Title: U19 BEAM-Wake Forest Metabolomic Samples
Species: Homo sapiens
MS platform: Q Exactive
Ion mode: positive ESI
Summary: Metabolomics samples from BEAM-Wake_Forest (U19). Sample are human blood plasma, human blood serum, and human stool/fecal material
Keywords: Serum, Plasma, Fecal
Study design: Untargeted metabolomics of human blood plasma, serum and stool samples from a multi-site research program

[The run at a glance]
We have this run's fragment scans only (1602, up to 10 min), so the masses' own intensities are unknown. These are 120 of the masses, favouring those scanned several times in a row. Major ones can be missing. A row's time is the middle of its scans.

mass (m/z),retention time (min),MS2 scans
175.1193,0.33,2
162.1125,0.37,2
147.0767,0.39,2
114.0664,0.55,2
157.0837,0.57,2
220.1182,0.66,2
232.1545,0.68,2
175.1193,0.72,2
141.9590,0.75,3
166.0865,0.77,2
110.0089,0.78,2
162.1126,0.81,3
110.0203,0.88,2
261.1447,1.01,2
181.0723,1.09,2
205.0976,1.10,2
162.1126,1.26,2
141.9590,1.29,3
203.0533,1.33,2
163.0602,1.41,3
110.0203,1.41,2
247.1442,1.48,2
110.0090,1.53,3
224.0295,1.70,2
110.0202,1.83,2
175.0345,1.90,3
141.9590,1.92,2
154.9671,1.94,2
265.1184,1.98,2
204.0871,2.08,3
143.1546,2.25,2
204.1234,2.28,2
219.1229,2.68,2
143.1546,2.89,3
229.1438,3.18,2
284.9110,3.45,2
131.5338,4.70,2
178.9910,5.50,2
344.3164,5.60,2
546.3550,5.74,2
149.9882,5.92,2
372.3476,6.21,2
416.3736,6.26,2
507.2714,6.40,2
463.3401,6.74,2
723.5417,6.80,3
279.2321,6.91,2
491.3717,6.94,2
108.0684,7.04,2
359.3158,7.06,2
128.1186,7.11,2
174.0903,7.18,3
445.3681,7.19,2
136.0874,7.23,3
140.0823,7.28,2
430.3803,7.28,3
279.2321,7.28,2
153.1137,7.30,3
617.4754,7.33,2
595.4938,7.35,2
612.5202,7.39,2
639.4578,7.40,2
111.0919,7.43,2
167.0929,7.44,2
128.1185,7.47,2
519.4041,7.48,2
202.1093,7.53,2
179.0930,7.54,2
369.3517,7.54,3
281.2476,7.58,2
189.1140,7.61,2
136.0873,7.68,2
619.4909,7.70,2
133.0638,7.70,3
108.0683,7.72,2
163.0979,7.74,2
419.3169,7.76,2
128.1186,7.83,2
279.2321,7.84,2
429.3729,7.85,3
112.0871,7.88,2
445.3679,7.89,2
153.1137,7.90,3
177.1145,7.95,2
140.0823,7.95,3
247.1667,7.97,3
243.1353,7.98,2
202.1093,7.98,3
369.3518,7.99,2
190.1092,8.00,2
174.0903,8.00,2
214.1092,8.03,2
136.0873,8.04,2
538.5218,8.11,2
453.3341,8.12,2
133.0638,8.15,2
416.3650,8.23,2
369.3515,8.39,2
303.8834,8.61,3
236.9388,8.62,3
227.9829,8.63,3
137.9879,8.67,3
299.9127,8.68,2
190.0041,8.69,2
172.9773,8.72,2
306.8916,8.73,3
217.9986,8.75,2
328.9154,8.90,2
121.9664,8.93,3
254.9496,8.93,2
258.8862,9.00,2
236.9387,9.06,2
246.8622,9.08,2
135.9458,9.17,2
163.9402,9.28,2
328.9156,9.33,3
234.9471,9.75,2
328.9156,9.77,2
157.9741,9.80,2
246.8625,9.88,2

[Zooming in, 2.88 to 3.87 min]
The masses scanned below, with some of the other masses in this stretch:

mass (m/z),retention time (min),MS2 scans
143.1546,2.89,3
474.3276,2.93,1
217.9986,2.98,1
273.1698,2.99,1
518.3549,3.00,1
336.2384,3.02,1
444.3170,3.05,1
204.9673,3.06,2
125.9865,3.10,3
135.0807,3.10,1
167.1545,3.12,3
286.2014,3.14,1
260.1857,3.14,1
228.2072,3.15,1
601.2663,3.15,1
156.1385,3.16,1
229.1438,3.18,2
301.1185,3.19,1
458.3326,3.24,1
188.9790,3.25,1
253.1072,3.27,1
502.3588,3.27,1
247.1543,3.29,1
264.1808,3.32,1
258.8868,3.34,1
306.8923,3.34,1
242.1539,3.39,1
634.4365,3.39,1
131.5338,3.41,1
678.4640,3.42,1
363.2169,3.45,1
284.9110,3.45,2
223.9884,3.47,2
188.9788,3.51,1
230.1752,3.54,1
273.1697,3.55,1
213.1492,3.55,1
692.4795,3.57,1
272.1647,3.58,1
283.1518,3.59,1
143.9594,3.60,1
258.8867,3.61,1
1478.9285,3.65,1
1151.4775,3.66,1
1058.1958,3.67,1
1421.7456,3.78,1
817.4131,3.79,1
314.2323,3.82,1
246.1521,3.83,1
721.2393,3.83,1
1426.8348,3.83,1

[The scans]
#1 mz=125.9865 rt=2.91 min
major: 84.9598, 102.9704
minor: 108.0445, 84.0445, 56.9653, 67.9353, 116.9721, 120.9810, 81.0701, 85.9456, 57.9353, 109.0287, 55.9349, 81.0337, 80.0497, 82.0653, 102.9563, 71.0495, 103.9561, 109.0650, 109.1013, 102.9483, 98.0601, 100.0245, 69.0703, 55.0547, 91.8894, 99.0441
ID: Reads as calcium adduct ion (CaC3H4NO2+).

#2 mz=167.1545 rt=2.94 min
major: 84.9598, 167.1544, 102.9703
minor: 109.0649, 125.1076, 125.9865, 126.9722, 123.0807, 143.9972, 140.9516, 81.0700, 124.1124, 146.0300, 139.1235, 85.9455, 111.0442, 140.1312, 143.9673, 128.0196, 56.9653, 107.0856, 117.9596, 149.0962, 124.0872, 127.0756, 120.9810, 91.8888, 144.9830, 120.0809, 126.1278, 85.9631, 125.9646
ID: Ion formula probably C10H19N2+. This spectrum alone may not be enough to confirm it. Much of the strong signal is not assigned to this ion.

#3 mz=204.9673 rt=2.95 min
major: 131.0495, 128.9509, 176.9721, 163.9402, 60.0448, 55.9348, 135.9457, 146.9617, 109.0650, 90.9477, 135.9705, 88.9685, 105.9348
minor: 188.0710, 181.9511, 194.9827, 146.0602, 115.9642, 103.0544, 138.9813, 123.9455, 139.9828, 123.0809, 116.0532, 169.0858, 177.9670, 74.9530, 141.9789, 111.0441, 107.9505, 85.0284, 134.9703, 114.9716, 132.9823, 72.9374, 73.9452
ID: Likely inorganic or metal-containing ion.

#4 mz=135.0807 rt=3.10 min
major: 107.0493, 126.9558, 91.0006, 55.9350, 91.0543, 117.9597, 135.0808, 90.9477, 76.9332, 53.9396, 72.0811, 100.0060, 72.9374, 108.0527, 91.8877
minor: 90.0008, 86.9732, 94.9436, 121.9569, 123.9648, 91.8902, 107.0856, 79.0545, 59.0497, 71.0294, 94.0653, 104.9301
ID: Mass differences fit C2H4 to 107.0493. Fragments: 107.0856 C8H11+, 107.0493 C7H7O+, 91.0543 C7H7+, 79.0545 C6H7+. Ion formula probably C9H11O+. Possibly formed in the source. Much of the strong signal is not assigned to this ion.

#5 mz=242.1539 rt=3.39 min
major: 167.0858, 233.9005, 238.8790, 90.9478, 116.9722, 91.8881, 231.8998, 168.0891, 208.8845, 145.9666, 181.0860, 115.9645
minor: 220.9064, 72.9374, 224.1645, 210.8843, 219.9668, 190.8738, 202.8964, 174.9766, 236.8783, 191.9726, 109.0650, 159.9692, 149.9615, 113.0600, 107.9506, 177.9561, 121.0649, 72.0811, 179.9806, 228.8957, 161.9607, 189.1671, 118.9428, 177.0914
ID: Fragments: 167.0858 C13H11+, 109.0650 C7H9O+. Ion formula probably C16H20NO+. Much of the strong signal is not assigned to this ion.

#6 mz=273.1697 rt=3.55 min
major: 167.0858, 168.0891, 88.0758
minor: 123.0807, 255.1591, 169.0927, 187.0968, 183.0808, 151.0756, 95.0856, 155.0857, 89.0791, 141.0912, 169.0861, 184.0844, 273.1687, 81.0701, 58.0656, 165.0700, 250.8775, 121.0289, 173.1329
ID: Composition C14H25O5+; not identified further. A better scan would help confirm this. Much of the strong signal is not assigned to this ion.

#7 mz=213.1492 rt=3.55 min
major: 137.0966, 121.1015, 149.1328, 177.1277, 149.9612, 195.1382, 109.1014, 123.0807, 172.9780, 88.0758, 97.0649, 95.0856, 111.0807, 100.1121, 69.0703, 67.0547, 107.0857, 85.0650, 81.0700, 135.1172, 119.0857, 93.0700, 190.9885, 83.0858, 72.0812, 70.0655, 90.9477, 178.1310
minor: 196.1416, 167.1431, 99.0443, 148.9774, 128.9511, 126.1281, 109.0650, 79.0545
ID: Mass differences fit H2O to 195.1382, 2 H2O to 177.1277, CH2O2 + H2O to 149.1328. Small ions: 149.1328 C11H17+, 137.0966 C9H13O+, 123.0807 C8H11O+, 121.1015 C9H13+, 109.1014 C8H13+. No confident formula. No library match.

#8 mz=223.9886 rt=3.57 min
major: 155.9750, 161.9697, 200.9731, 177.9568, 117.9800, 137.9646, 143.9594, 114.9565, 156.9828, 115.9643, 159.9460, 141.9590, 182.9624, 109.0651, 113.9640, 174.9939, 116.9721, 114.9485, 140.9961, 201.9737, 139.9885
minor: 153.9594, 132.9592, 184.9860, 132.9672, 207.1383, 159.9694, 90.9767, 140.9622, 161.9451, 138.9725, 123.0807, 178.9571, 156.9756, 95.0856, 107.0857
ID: Likely inorganic or metal-containing ion.

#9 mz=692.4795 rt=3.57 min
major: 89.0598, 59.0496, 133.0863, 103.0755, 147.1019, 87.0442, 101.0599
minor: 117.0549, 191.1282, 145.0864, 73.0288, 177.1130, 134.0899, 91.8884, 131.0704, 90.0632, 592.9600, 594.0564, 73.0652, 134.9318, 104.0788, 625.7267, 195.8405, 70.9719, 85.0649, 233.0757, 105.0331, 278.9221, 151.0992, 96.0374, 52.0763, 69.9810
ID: Peaks explained: 133.0863 C6H13O3+, 89.0598 C4H9O2+, 59.0496 C3H7O+. Ion C32H70NO14+, likely [M+NH4]+ of C32H66O14; structure open.

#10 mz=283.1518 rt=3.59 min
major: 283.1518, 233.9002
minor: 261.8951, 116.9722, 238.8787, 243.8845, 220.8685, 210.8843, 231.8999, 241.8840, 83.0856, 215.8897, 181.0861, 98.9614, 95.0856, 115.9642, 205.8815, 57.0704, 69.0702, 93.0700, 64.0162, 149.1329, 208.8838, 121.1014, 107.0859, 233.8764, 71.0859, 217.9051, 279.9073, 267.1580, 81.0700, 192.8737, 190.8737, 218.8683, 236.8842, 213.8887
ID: Composition C13H24NaO5+; not identified further. Another ion of the same compound would help confirm this.

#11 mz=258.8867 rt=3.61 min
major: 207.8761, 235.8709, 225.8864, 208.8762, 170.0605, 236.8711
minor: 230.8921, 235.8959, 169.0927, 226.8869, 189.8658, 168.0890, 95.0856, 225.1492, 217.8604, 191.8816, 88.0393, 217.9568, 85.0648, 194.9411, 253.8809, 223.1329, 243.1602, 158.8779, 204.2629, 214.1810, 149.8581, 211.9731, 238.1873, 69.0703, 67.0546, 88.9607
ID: Reads as iron adduct ion (Fe2C4H5NO5+).

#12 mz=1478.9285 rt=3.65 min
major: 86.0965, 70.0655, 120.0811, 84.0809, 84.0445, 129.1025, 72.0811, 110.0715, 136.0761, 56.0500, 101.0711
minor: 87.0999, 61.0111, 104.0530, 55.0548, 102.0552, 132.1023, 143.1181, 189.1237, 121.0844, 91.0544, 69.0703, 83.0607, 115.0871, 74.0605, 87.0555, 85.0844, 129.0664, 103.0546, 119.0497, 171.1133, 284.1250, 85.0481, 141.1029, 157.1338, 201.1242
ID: Small ions: 120.0811 C8H10N+, 86.0965 C5H12N+, 84.0809 C5H10N+, 84.0445 C4H6NO+, 70.0655 C4H8N+. No confident formula. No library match.

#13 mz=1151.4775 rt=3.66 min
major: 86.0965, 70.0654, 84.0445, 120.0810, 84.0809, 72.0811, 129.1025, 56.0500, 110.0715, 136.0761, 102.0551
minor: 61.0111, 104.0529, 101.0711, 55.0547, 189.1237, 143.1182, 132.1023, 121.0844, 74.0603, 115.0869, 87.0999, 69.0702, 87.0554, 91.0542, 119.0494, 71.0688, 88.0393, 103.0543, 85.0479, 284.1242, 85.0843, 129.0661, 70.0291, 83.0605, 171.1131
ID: Small ions: 120.0810 C8H10N+, 86.0965 C5H12N+, 84.0809 C5H10N+, 84.0445 C4H6NO+, 70.0654 C4H8N+. No confident formula. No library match.

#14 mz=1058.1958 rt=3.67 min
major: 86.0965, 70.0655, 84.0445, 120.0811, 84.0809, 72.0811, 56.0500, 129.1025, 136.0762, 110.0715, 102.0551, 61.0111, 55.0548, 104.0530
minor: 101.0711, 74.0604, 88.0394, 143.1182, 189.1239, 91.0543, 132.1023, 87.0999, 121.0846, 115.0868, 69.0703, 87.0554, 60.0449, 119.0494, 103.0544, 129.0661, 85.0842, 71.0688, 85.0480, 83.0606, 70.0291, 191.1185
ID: Small ions: 120.0811 C8H10N+, 86.0965 C5H12N+, 84.0809 C5H10N+, 84.0445 C4H6NO+, 70.0655 C4H8N+. No confident formula. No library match.

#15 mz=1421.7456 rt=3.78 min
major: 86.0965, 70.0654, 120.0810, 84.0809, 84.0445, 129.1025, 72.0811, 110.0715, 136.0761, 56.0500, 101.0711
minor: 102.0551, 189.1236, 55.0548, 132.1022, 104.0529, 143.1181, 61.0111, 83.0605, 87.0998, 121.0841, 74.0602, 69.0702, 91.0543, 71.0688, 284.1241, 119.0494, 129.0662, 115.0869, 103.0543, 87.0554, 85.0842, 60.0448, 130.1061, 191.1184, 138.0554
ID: Small ions: 120.0810 C8H10N+, 86.0965 C5H12N+, 84.0809 C5H10N+, 84.0445 C4H6NO+, 70.0654 C4H8N+. No confident formula. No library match.

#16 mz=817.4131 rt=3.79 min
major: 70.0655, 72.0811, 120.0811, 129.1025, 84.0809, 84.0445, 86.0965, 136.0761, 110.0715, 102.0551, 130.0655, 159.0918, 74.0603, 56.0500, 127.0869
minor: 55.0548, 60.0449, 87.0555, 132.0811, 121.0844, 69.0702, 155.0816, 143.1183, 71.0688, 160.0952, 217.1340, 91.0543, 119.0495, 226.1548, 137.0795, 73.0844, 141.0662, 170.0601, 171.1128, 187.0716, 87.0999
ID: Small ions: 129.1025 C6H13N2O+, 120.0811 C8H10N+, 84.0809 C5H10N+, 72.0811 C4H10N+, 70.0655 C4H8N+. No confident formula. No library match.

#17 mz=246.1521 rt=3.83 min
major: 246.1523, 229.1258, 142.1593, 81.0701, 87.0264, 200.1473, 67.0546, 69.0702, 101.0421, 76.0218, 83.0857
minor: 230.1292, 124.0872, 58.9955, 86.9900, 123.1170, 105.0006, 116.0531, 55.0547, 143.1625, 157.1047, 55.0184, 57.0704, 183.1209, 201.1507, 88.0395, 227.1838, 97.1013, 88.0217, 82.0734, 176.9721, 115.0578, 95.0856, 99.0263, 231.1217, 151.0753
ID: Mass differences fit NH3 to 229.1258, CH2O2 to 200.1473. Peaks explained: 229.1258 C12H21O2S+, 142.1593 C9H20N+, 81.0701 C6H9+. [M+H]+ of C12H23NO2S, probably 2-octyl-1,3-thiazolidine-4-carboxylic acid, CCCCCCCCC1NC(C(=O)O)CS1. Likely class: Carboxylic acids and derivatives.
Candidates for C12H23NO2S [M+H]+, with the chance of each: 2-octyl-1,3-thiazolidine-4-carboxylic acid, CCCCCCCCC1NC(C(=O)O)CS1 0.70 | something else 0.30

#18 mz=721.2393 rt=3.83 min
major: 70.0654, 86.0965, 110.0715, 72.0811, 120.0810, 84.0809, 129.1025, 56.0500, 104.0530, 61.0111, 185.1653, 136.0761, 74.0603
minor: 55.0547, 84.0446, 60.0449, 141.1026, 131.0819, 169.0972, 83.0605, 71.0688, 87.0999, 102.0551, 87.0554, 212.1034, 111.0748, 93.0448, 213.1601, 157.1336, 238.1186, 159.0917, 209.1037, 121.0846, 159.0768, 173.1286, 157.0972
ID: Small ions: 120.0810 C8H10N+, 110.0715 C5H8N3+, 86.0965 C5H12N+, 72.0811 C4H10N+, 70.0654 C4H8N+. No confident formula. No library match.

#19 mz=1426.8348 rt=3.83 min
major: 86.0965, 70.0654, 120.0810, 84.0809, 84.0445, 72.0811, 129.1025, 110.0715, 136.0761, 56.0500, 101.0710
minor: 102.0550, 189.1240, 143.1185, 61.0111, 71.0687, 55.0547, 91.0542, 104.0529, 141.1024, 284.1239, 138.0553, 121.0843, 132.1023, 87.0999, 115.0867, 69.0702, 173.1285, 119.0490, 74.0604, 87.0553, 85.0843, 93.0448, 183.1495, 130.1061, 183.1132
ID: Ion formula probably C73H112N13O16+. Likely class: Peptidomimetics.

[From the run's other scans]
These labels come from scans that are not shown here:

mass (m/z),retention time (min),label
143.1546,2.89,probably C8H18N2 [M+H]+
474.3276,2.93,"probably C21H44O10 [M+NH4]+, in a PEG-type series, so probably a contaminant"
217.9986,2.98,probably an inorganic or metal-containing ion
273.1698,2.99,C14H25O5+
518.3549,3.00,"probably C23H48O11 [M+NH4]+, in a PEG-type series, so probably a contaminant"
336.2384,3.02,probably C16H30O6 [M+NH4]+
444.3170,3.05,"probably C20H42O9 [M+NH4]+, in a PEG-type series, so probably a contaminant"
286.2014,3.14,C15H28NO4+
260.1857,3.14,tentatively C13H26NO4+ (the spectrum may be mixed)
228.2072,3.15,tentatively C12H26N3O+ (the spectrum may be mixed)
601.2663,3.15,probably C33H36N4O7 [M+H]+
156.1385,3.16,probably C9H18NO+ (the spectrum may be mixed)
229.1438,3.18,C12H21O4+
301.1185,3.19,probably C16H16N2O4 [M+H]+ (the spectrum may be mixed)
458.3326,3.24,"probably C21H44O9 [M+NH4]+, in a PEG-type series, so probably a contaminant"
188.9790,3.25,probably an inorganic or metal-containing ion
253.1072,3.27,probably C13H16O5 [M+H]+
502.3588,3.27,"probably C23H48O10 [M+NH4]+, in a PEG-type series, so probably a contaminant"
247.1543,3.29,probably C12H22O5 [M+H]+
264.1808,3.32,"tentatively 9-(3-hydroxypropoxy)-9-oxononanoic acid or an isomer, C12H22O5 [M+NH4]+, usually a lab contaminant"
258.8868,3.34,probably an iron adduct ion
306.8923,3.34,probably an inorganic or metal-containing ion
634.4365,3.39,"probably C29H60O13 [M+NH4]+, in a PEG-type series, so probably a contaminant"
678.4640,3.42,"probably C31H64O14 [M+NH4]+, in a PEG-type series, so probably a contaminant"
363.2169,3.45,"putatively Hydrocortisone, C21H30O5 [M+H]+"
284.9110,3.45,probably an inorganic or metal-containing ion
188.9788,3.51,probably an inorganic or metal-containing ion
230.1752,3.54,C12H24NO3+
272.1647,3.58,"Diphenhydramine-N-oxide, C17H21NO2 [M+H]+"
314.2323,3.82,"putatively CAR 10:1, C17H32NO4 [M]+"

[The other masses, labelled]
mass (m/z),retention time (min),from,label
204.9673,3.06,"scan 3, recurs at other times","probably an inorganic or metal-containing ion (perhaps background, or a peak's tail)"
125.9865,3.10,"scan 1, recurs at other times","probably a calcium adduct ion (perhaps background, or a peak's tail)"
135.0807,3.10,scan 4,tentatively C9H11O+ (the spectrum may be mixed)
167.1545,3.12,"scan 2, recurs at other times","tentatively C10H19N2+ (the spectrum may be mixed) (perhaps background, or a peak's tail)"
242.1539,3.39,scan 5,tentatively C16H20NO+ (the spectrum may be mixed)
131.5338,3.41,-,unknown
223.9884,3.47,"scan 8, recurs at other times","probably an inorganic or metal-containing ion (perhaps background, or a peak's tail)"
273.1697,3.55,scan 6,probably C14H25O5+ (the spectrum may be mixed)
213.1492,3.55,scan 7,unknown
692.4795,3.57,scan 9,"probably C32H66O14 [M+NH4]+, in a PEG-type series, so probably a contaminant"
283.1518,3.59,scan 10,probably C13H24NaO5+
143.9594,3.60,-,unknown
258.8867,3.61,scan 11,probably an iron adduct ion
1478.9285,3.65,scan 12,unknown
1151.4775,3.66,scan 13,unknown
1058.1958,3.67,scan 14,unknown
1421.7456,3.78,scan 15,unknown
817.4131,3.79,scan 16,unknown
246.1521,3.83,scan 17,"likely 2-octyl-1,3-thiazolidine-4-carboxylic acid, C12H23NO2S [M+H]+"
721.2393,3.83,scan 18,unknown
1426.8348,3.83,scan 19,tentatively C73H112N13O16+